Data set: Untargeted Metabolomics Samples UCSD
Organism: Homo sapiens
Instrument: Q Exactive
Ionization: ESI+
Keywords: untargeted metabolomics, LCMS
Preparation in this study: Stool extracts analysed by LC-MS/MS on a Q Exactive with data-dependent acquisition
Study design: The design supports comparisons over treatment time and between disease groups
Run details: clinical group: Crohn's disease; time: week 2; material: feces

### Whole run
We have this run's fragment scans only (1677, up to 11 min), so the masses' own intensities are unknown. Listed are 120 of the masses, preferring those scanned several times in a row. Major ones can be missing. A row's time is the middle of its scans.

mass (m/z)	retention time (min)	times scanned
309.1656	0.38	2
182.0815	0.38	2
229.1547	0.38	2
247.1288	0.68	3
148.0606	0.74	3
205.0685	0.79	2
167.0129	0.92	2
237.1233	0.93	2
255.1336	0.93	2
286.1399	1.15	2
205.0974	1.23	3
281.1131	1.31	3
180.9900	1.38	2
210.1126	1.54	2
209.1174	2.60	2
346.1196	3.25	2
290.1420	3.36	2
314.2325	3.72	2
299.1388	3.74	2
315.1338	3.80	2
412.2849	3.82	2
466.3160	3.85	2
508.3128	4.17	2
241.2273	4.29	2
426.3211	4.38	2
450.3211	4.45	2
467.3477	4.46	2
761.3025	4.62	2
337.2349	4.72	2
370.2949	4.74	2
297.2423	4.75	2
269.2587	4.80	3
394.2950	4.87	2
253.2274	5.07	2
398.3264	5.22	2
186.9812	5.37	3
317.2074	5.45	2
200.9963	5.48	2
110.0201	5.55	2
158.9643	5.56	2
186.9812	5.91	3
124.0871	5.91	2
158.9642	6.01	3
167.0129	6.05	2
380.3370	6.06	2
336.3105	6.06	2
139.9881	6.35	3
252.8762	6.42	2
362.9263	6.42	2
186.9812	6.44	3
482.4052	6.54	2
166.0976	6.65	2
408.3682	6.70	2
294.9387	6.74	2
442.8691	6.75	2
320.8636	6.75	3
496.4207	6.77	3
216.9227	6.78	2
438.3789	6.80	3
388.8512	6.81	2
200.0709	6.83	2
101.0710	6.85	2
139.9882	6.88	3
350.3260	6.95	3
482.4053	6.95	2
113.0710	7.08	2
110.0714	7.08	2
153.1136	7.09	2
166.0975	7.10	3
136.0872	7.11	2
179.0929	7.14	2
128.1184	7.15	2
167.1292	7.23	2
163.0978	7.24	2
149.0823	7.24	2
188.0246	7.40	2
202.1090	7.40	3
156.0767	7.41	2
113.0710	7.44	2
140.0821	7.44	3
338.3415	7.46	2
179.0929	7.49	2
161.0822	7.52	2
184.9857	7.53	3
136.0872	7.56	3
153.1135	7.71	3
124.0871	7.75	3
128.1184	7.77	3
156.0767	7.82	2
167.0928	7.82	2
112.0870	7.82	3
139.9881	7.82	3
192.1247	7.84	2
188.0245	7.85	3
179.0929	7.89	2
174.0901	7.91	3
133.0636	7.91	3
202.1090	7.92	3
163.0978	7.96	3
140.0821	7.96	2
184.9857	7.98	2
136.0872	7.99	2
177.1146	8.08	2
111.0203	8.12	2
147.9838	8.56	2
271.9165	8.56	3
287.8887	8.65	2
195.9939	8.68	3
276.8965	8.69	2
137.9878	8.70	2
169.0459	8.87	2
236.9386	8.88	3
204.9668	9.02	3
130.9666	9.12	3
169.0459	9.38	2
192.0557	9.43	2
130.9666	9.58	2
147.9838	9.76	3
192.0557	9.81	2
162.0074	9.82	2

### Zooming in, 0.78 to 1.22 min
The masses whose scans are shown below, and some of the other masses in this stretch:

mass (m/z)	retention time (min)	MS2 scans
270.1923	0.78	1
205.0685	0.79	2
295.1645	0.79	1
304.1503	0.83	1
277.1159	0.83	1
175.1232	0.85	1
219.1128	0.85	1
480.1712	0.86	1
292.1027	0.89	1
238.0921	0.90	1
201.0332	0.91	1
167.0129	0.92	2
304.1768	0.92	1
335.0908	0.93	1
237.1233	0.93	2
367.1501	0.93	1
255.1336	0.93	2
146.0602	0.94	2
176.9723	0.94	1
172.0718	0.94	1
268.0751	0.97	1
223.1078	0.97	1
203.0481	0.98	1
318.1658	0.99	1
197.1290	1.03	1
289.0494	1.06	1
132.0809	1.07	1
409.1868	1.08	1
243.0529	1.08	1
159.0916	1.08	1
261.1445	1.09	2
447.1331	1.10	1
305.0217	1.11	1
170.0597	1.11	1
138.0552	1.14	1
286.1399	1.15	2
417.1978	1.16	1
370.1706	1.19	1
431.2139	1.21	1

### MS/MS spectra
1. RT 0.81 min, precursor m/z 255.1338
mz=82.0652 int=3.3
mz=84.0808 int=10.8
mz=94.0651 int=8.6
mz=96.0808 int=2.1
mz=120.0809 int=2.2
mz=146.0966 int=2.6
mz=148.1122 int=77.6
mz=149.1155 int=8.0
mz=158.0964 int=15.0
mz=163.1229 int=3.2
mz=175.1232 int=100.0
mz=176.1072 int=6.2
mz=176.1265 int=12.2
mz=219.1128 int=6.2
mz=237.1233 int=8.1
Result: [M+H]+ of C12H18N2O4; best candidate, uncertain: pyrraline, NC(CCCCn1c(C=O)ccc1CO)C(=O)O. Confidence 0.70. Class: Carboxylic acids and derivatives.
Peaks: 84.0808 C5H10N+ loss of C7H9NO4; 94.0651 C6H8N+ loss of C6H11NO4; 148.1122 C10H14N+ loss of C2H5NO4; 158.0964 C11H12N+; 175.1232 C11H15N2+ loss of CH4O4; 176.1072 C11H14NO+ loss of CH5NO3; 219.1128 C12H15N2O2+ loss of 2 H2O; 237.1233 C12H17N2O3+ loss of H2O
Structure candidates for C12H18N2O4 [M+H]+, most likely first: pyrraline, NC(CCCCn1c(C=O)ccc1CO)C(=O)O, p=0.70; NC(CCCCc1cc(CO)[nH]c1C=O)C(=O)O, p=0.04; not listed, p=0.26

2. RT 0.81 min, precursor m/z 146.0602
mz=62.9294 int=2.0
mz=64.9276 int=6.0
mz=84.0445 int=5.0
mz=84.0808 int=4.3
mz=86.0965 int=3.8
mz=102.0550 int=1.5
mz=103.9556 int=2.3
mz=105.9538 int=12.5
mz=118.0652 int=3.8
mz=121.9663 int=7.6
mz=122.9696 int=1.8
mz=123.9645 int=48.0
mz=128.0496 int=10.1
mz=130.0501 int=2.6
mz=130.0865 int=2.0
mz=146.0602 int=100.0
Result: Ion formula probably C9H8NO+.

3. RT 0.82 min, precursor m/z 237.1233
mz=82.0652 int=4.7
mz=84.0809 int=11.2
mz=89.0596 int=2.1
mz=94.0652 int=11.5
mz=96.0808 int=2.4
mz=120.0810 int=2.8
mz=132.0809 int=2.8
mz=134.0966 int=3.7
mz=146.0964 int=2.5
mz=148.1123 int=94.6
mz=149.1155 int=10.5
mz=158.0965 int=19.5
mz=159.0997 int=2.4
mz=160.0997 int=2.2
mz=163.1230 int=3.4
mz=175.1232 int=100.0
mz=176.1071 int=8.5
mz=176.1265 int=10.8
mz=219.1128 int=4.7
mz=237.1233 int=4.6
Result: Composition C12H17N2O3+; not identified further. Confidence 1.00.
Peaks: 82.0652 C5H8N+ loss of C7H9NO3; 84.0809 C5H10N+ loss of C7H7NO3; 94.0652 C6H8N+ loss of C6H9NO3; 148.1123 C10H14N+ loss of C2H3NO3; 158.0965 C11H12N+ loss of CH5NO3; 175.1232 C11H15N2+ loss of CH2O3; 176.1071 C11H14NO+ loss of CH3NO2; 219.1128 C12H15N2O2+ loss of H2O; 237.1233 precursor
Structure candidates for C12H18N2O4 [M+H-H2O]+, most likely first: pyrraline, NC(CCCCn1c(C=O)ccc1CO)C(=O)O, p=0.25; not listed, p=0.75

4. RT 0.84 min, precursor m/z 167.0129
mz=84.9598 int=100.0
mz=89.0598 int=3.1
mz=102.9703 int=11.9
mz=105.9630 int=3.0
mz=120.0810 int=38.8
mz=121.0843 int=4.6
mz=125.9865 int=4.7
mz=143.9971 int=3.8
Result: Reads as calcium adduct ion (CaC5H7N2O2+). Confidence 0.86.

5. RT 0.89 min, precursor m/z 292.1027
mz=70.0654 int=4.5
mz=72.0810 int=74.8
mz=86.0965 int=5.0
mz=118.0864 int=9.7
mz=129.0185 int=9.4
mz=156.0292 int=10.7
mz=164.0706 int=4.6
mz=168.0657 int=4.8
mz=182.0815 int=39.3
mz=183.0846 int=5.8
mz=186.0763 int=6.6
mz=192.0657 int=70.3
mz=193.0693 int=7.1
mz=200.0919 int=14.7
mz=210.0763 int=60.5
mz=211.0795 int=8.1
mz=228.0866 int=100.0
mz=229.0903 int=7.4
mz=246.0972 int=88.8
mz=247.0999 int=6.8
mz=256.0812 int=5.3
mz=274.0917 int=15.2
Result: Composition C11H18NO8+; not identified further. Confidence 1.00. Class: Carboxylic acids and derivatives.
Peaks: 70.0654 C4H8N+; 72.0810 C4H10N+; 86.0965 C5H12N+; 118.0864 C5H12NO2+ loss of C6H6O6; 129.0185 C5H5O4+ loss of C6H13NO4; 156.0292 C6H6NO4+ loss of C5H12O4; 164.0706 C9H10NO2+; 168.0657 C8H10NO3+ loss of C3H8O5; 182.0815 C9H12NO3+ loss of C2H6O5; 186.0763 C8H12NO4+ loss of C3H6O4; 192.0657 C10H10NO3+; 200.0919 C9H14NO4+ loss of C2H4O4; 210.0763 C10H12NO4+; 228.0866 C10H14NO5+ loss of CH2O2 + H2O; 246.0972 C10H16NO6+ loss of CH2O2; 256.0812 C11H14NO6+ loss of 2 H2O; 274.0917 C11H16NO7+ loss of H2O

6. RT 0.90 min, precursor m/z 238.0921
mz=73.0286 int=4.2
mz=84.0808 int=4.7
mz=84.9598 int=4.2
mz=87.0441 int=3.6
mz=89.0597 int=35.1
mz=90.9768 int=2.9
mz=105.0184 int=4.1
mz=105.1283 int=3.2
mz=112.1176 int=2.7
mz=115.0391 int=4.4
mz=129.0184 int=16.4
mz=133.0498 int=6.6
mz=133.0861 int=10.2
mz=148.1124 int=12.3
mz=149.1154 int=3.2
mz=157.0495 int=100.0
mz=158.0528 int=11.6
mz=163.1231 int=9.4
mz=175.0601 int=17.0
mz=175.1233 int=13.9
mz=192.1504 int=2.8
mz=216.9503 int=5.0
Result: Likely formula C8H12O7 ([M+NH4]+, ion C8H16NO7+). Confidence 0.91.
Peaks: 73.0286 C3H5O2+ loss of C5H11NO5; 89.0597 C4H9O2+ loss of C4H7NO5; 105.0184 C3H5O4+ loss of C5H11NO3; 115.0391 C5H7O3+ loss of C3H9NO4; 129.0184 C5H5O4+; 133.0498 C5H9O4+ loss of C3H7NO3; 133.0861 C6H13O3+ loss of C2H3NO4; 157.0495 C7H9O4+; 175.0601 C7H11O5+ loss of CH5NO2

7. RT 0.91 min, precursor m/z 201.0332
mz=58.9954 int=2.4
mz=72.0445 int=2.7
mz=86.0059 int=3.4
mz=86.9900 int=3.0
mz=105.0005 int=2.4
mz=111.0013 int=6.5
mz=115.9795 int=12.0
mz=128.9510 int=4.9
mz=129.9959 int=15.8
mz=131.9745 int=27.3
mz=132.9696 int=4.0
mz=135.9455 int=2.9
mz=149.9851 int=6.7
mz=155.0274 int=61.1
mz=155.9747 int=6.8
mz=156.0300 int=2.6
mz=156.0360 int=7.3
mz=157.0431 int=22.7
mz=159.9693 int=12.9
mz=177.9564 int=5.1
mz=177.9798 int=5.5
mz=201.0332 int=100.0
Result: Likely inorganic or metal-containing ion. This scan alone may not settle the call. Confidence 0.78.

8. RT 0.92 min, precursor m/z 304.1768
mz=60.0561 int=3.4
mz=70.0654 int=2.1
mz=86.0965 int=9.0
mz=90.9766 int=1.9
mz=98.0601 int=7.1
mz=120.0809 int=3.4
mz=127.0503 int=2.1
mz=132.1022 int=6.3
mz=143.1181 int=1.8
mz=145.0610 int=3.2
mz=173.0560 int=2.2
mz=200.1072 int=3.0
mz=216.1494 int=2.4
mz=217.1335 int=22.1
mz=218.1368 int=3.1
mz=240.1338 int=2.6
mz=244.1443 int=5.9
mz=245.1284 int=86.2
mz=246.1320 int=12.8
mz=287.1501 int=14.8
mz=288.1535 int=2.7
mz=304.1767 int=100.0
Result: Tentatively N=C(N)NCCCC1NC(=O)C(Cc2ccccc2)NC1=O or a related isomer (C15H21N5O2, [M+H]+). Confidence 0.56.
Peaks: 86.0965 C5H12N+; 98.0601 C5H8NO+; 132.1022 C6H14NO2+ loss of C9H8N4; 217.1335 C13H17N2O+ loss of C2H5N3O; 244.1443 C14H18N3O+ loss of CH4N2O; 245.1284 C14H17N2O2+ loss of CH5N3; 287.1501 C15H19N4O2+ loss of NH3; 304.1767 precursor

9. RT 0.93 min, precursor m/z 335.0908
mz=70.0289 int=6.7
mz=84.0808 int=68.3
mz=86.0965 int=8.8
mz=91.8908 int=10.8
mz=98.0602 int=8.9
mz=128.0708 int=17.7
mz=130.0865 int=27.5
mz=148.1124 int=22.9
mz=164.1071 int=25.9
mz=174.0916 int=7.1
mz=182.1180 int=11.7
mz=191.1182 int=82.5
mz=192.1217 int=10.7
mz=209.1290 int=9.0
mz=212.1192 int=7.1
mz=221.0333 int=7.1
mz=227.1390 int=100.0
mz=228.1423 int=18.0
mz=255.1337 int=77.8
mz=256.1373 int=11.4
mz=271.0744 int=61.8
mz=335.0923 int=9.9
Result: Likely formula C12H18N2O7S ([M+H]+, ion C12H19N2O7S+). Confidence 0.75.
Peaks: 70.0289 C3H4NO+; 84.0808 C5H10N+; 86.0965 C5H12N+; 98.0602 C5H8NO+; 128.0708 C6H10NO2+; 130.0865 C6H12NO2+; 148.1124 C10H14N+ loss of C2H5NO7S; 164.1071 C10H14NO+ loss of C2H5NO6S; 174.0916 C11H12NO+; 182.1180 C10H16NO2+ loss of C2H3NO5S; 191.1182 C11H15N2O+ loss of CH4O6S; 209.1290 C11H17N2O2+ loss of CH2O5S; 227.1390 C11H19N2O3+ loss of CO4S; 255.1337 C12H19N2O4+ loss of SO3; 271.0744 C11H15N2O4S+ loss of CH2O2 + H2O; 335.0923 precursor

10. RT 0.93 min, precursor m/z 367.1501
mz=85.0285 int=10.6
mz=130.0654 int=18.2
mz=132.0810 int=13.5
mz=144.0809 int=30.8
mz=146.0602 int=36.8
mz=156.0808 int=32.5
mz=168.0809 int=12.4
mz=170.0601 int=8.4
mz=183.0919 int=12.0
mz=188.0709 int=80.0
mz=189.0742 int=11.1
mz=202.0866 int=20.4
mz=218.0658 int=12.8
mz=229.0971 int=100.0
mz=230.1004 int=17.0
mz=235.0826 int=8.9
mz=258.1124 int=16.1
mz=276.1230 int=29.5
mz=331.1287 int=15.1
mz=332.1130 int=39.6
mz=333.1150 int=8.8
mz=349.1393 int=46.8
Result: [M+H]+ of C17H22N2O7; probably 1-beta-D-Glucopyranosyl-L-tryptophan, NC(Cc1cn(C2OC(CO)C(O)C(O)C2O)c2ccccc12)C(=O)O or a near isomer. Confidence 0.85.
Peaks: 85.0285 C4H5O2+; 130.0654 C9H8N+; 132.0810 C9H10N+; 144.0809 C10H10N+; 146.0602 C9H8NO+; 156.0808 C11H10N+; 168.0809 C12H10N+ loss of C5H13NO7; 170.0601 C11H8NO+ loss of C6H15NO6; 183.0919 C12H11N2+ loss of C5H12O7; 188.0709 C11H10NO2+ loss of C6H13NO5; 202.0866 C12H12NO2+ loss of C5H11NO5; 218.0658 C8H12NO6+ loss of C9H11NO; 229.0971 C13H13N2O2+ loss of C4H10O5; 258.1124 C15H16NO3+ loss of C2H7NO4; 276.1230 C15H18NO4+ loss of C2H5NO3; 331.1287 C17H19N2O5+ loss of 2 H2O; 332.1130 C17H18NO6+ loss of H2O + NH3; 349.1393 C17H21N2O6+ loss of H2O

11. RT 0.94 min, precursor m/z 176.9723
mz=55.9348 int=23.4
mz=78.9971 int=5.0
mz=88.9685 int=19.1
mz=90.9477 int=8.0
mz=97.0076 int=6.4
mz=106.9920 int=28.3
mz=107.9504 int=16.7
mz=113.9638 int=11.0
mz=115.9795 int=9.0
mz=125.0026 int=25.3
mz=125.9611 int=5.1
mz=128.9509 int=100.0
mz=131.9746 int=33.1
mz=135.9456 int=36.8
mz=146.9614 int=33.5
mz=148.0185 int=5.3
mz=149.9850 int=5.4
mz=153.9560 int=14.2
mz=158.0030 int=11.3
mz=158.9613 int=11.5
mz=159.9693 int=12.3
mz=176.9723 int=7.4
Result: Likely inorganic or metal-containing ion. Confidence 0.80.

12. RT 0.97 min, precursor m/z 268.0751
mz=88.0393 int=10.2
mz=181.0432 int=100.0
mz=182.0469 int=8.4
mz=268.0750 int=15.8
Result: Likely COc1ccc2nc(SCC(N)C(=O)O)[nH]c2c1 (C11H13N3O3S, [M+H]+). Confidence 0.71.
Peaks: 88.0393 C3H6NO2+ loss of C8H8N2OS; 181.0432 C8H9N2OS+ (piece *Sc1nc2ccc(OC)cc2[nH]1); 268.0750 precursor
Structure candidates for C11H13N3O3S [M+H]+, most likely first: COc1ccc2nc(SCC(N)C(=O)O)[nH]c2c1, p=0.71; not listed, p=0.29

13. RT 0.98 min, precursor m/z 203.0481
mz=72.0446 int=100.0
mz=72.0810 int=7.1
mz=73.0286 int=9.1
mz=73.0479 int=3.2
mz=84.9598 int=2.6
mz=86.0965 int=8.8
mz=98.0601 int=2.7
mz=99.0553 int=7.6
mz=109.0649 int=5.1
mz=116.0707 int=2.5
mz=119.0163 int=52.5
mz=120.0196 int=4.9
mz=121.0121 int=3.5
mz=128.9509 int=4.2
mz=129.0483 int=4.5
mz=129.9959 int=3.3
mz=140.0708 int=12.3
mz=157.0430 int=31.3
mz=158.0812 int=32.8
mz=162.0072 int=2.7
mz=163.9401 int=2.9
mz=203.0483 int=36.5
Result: Ion formula probably C7H11N2O3S+. Confidence 0.70.
Peaks: 72.0446 C3H6NO+ loss of C4H5NO2S; 72.0810 C4H10N+ loss of C3HNO3S; 73.0286 C3H5O2+ loss of C4H6N2OS; 99.0553 C4H7N2O+ loss of C3H4O2S; 109.0649 C7H9O+ loss of H2N2O2S; 119.0163 C4H7O2S+ loss of C3H4N2O; 129.0483 C5H9N2S+ loss of C2H2O3; 140.0708 C7H10NO2+ loss of HNOS; 157.0430 C6H9N2OS+ loss of CH2O2; 203.0483 precursor
Structure candidates for C7H10N2O3S [M+H]+, most likely first: CN(C)C(=O)C1=NC(C(=O)O)CS1 (in silico), p=0.13; not listed, p=0.87

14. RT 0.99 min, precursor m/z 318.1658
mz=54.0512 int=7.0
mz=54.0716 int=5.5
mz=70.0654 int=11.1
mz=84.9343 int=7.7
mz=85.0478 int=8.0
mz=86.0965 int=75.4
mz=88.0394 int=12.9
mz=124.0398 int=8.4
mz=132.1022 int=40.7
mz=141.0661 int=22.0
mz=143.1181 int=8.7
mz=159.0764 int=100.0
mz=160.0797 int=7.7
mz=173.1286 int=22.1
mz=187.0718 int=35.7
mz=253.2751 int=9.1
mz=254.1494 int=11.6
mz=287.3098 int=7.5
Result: Likely formula C13H23N3O6 ([M+H]+, ion C13H24N3O6+). Confidence 0.97.
Peaks: 70.0654 C4H8N+; 86.0965 C5H12N+; 88.0394 C3H6NO2+; 124.0398 C6H6NO2+ loss of C7H18N2O4; 132.1022 C6H14NO2+ loss of C7H10N2O4; 141.0661 C6H9N2O2+ loss of C7H15NO4; 143.1181 C7H15N2O+ loss of C6H9NO5; 159.0764 C6H11N2O3+ loss of C7H13NO3; 173.1286 C8H17N2O2+ loss of C5H7NO4; 187.0718 C7H11N2O4+ loss of C6H13NO2; 254.1494 C12H20N3O3+ loss of CH2O2 + H2O
Structure candidates for C13H23N3O6 [M+H]+, most likely first: Asp-Ala-Leu, CC(C)CC(NC(=O)C(C)NC(=O)C(N)CC(=O)O)C(=O)O, p=0.18; Asp-Ala-Ile, CCC(C)C(NC(=O)C(C)NC(=O)C(N)CC(=O)O)C(=O)O, p=0.11; not listed, p=0.71

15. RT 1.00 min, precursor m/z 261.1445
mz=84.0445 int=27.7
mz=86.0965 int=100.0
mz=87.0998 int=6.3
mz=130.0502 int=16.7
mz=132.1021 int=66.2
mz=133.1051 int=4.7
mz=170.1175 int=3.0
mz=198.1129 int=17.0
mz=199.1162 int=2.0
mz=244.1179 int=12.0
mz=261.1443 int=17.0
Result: Neutral formula C11H20N2O5 ([M+H]+); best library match gamma-Glutamylleucine, SMILES CC(C)CC(NC(=O)CCC(N)C(=O)O)C(=O)O. No standard was run, so an isomer is possible.
Peaks: 84.0445 C4H6NO+ loss of C7H15NO4; 86.0965 C5H12N+ loss of C6H9NO5; 130.0502 C5H8NO3+ loss of C6H13NO2; 132.1021 C6H14NO2+ loss of C5H7NO3; 170.1175 C9H16NO2+ loss of C2H5NO3; 198.1129 C10H16NO3+ loss of CH5NO2; 244.1179 C11H18NO5+ loss of NH3; 261.1443 precursor

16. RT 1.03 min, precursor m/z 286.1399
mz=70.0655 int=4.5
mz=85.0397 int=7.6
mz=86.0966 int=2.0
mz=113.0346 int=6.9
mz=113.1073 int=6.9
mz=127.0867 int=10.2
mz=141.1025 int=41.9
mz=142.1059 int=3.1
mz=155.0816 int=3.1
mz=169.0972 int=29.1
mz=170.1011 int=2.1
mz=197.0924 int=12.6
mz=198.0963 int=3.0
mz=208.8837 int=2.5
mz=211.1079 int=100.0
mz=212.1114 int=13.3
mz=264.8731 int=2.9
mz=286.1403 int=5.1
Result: Likely formula C12H19N3O5 ([M+H]+, ion C12H20N3O5+). Confidence 0.97.
Peaks: 70.0655 C4H8N+; 85.0397 C3H5N2O+; 113.0346 C4H5N2O2+ loss of C8H15NO3; 113.1073 C6H13N2+ loss of C6H7NO5; 127.0867 C6H11N2O+ loss of C6H9NO4; 141.1025 C7H13N2O+ loss of C5H7NO4; 169.0972 C8H13N2O2+ loss of C4H7NO3; 197.0924 C9H13N2O3+ loss of C3H7NO2; 211.1079 C10H15N2O3+ loss of C2H5NO2; 286.1403 precursor
Structure candidates for C12H19N3O5 [M+H]+, most likely first: CC(C)CC1NC(=O)C(CC(=O)NCC(=O)O)NC1=O (in silico), p=0.20; not listed, p=0.80

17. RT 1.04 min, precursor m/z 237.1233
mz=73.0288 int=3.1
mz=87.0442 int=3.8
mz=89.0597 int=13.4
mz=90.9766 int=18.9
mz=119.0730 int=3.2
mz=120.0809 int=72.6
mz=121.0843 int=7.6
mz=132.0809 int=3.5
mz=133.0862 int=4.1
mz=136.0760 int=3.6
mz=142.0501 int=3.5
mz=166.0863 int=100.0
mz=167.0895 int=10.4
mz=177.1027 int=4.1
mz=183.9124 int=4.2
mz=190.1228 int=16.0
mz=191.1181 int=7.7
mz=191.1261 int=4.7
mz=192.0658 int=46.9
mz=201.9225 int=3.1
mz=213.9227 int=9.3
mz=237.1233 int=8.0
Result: Composition C12H17N2O3+; not identified further. Confidence 1.00.
Peaks: 120.0809 C8H10N+ loss of C4H7NO3; 166.0863 C9H12NO2+ loss of C3H5NO; 177.1027 C10H13N2O+ loss of C2H4O2; 191.1181 C11H15N2O+ loss of CH2O2; 192.0658 C10H10NO3+ loss of C2H7N; 237.1233 precursor
Structure candidates for C12H16N2O3 [M+H]+, most likely first: Ala-phe, CC(N)C(=O)NC(Cc1ccccc1)C(=O)O, p=0.29; 2-(ethylcarbamoylamino)-3-phenylpropanoic acid, CCNC(=O)NC(Cc1ccccc1)C(=O)O, p=0.08; beta-Ala-Phe, NCCC(=O)NC(Cc1ccccc1)C(=O)O, p=0.03; not listed, p=0.60

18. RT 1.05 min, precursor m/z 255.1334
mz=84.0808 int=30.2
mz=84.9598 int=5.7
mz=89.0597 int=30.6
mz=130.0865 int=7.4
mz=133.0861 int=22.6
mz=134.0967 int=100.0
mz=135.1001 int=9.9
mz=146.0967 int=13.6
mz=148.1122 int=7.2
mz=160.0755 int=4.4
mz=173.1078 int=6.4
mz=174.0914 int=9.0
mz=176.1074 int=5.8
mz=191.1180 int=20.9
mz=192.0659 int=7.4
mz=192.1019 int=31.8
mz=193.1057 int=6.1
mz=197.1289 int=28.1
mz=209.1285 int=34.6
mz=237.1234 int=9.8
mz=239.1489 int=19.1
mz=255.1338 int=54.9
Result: Composition C12H19N2O4+; not identified further. Confidence 0.99.
Peaks: 84.0808 C5H10N+ loss of C7H9NO4; 89.0597 C4H9O2+ loss of C8H10N2O2; 130.0865 C6H12NO2+ loss of C6H7NO2; 133.0861 C6H13O3+ loss of C6H6N2O; 134.0967 C9H12N+ loss of C3H7NO4; 146.0967 C10H12N+ loss of C2H7NO4; 148.1122 C10H14N+ loss of C2H5NO4; 160.0755 C10H10NO+; 173.1078 C11H13N2+; 174.0914 C11H12NO+; 176.1074 C11H14NO+ loss of CH5NO3; 191.1180 C11H15N2O+ loss of CH2O2 + H2O; 192.0659 C10H10NO3+; 192.1019 C11H14NO2+ loss of CH5NO2; 197.1289 C10H17N2O2+ loss of C2H2O2; 209.1285 C11H17N2O2+ loss of CH2O2; 237.1234 C12H17N2O3+ loss of H2O; 255.1338 precursor

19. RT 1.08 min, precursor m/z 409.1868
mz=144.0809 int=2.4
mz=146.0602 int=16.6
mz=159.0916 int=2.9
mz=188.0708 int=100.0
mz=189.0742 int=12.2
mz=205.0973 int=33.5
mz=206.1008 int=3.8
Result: Composition C22H25N4O4+; not identified further. Confidence 0.99. Class: Indoles and derivatives.
Peaks: 146.0602 C9H8NO+; 188.0708 C11H10NO2+; 205.0973 C11H13N2O2+

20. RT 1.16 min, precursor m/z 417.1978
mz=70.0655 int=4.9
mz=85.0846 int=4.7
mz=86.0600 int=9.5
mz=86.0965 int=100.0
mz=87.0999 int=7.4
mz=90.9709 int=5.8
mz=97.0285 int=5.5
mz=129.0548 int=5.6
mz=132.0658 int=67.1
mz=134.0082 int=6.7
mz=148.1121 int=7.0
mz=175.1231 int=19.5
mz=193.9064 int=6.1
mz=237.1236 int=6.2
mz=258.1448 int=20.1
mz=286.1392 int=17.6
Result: Likely formula C17H28N4O8 ([M+H]+, ion C17H29N4O8+). Confidence 0.96.
Peaks: 70.0655 C4H8N+; 86.0600 C4H8NO+; 86.0965 C5H12N+; 97.0285 C5H5O2+; 129.0548 C6H9O3+; 132.0658 C5H10NO3+; 134.0082 C3H4NO5+; 148.1121 C10H14N+; 175.1231 C11H15N2+; 237.1236 C12H17N2O3+ loss of C5H12N2O5; 258.1448 C11H20N3O4+ loss of C6H9NO4; 286.1392 C12H20N3O5+ loss of C5H9NO3
Structure candidates for C17H28N4O8 [M+H]+, most likely first: CCC(C)C(NC(=O)C(CC(=O)O)NC(=O)CN)C(=O)N1CC(O)CC1C(=O)O (in silico), p=0.15; CC(C)CC(NC(=O)C(CC(=O)O)NC(=O)CN)C(=O)N1CC(O)CC1C(=O)O (in silico), p=0.04; not listed, p=0.81

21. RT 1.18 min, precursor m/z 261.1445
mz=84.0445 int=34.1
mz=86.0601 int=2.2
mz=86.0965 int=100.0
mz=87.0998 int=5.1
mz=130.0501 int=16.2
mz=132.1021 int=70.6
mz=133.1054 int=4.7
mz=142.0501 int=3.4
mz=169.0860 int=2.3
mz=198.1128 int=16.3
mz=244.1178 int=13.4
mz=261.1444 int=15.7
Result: [M+H]+, C11H20N2O5, C(=O)(CCC(N)C(=O)O)NC(CC(C)C)C(=O)O, gamma-Glutamylleucine [level 2] Regioisomers cannot be ruled out by MS2.
Peaks: 84.0445 C4H6NO+ loss of C7H15NO4; 86.0601 C4H8NO+ loss of C7H13NO4; 86.0965 C5H12N+ loss of C6H9NO5; 130.0501 C5H8NO3+ loss of C6H13NO2; 132.1021 C6H14NO2+ loss of C5H7NO3; 142.0501 C6H8NO3+ loss of C5H13NO2; 169.0860 C9H13O3+ loss of C2H8N2O2; 198.1128 C10H16NO3+ loss of CH5NO2; 244.1178 C11H18NO5+ loss of NH3; 261.1444 precursor

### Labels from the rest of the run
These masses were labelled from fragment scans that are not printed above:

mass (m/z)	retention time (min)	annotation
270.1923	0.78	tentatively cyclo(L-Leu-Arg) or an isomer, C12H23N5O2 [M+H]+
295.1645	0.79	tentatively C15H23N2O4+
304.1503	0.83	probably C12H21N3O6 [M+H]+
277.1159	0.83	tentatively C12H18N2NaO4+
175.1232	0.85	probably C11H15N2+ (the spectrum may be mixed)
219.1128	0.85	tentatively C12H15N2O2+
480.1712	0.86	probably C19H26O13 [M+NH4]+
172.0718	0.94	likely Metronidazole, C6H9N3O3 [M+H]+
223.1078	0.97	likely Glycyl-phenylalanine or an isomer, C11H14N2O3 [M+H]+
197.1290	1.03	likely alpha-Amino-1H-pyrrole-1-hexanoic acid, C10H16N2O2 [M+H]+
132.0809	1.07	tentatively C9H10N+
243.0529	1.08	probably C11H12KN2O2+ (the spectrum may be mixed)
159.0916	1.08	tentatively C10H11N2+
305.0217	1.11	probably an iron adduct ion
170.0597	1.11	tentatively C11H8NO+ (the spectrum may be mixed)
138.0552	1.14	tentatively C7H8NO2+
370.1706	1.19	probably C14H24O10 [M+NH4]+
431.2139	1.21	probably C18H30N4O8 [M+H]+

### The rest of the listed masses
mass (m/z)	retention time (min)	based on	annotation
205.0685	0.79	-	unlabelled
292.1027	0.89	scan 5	C11H18NO8+
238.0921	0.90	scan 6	probably C8H12O7 [M+NH4]+
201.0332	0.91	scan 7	probably an inorganic or metal-containing ion
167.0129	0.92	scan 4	probably a calcium adduct ion
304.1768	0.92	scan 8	tentatively N=C(N)NCCCC1NC(=O)C(Cc2ccccc2)NC1=O or an isomer, C15H21N5O2 [M+H]+
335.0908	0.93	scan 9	probably C12H18N2O7S [M+H]+
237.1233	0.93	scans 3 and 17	C12H17N2O3+
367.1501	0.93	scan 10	likely 1-beta-D-Glucopyranosyl-L-tryptophan or an isomer, C17H22N2O7 [M+H]+
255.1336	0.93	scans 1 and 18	tentatively pyrraline, C12H18N2O4 [M+H]+
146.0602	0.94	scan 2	tentatively C9H8NO+
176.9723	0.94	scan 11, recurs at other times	probably an inorganic or metal-containing ion (perhaps background, or a peak's tail)
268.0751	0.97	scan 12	likely COc1ccc2nc(SCC(N)C(=O)O)[nH]c2c1, C11H13N3O3S [M+H]+
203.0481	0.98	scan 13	tentatively C7H11N2O3S+
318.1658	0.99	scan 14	probably C13H23N3O6 [M+H]+
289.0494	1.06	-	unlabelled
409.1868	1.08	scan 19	C22H25N4O4+
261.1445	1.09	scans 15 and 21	putatively gamma-Glutamylleucine or an isomer, C11H20N2O5 [M+H]+
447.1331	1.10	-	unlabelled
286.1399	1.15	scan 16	probably C12H19N3O5 [M+H]+
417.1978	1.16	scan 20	probably C17H28N4O8 [M+H]+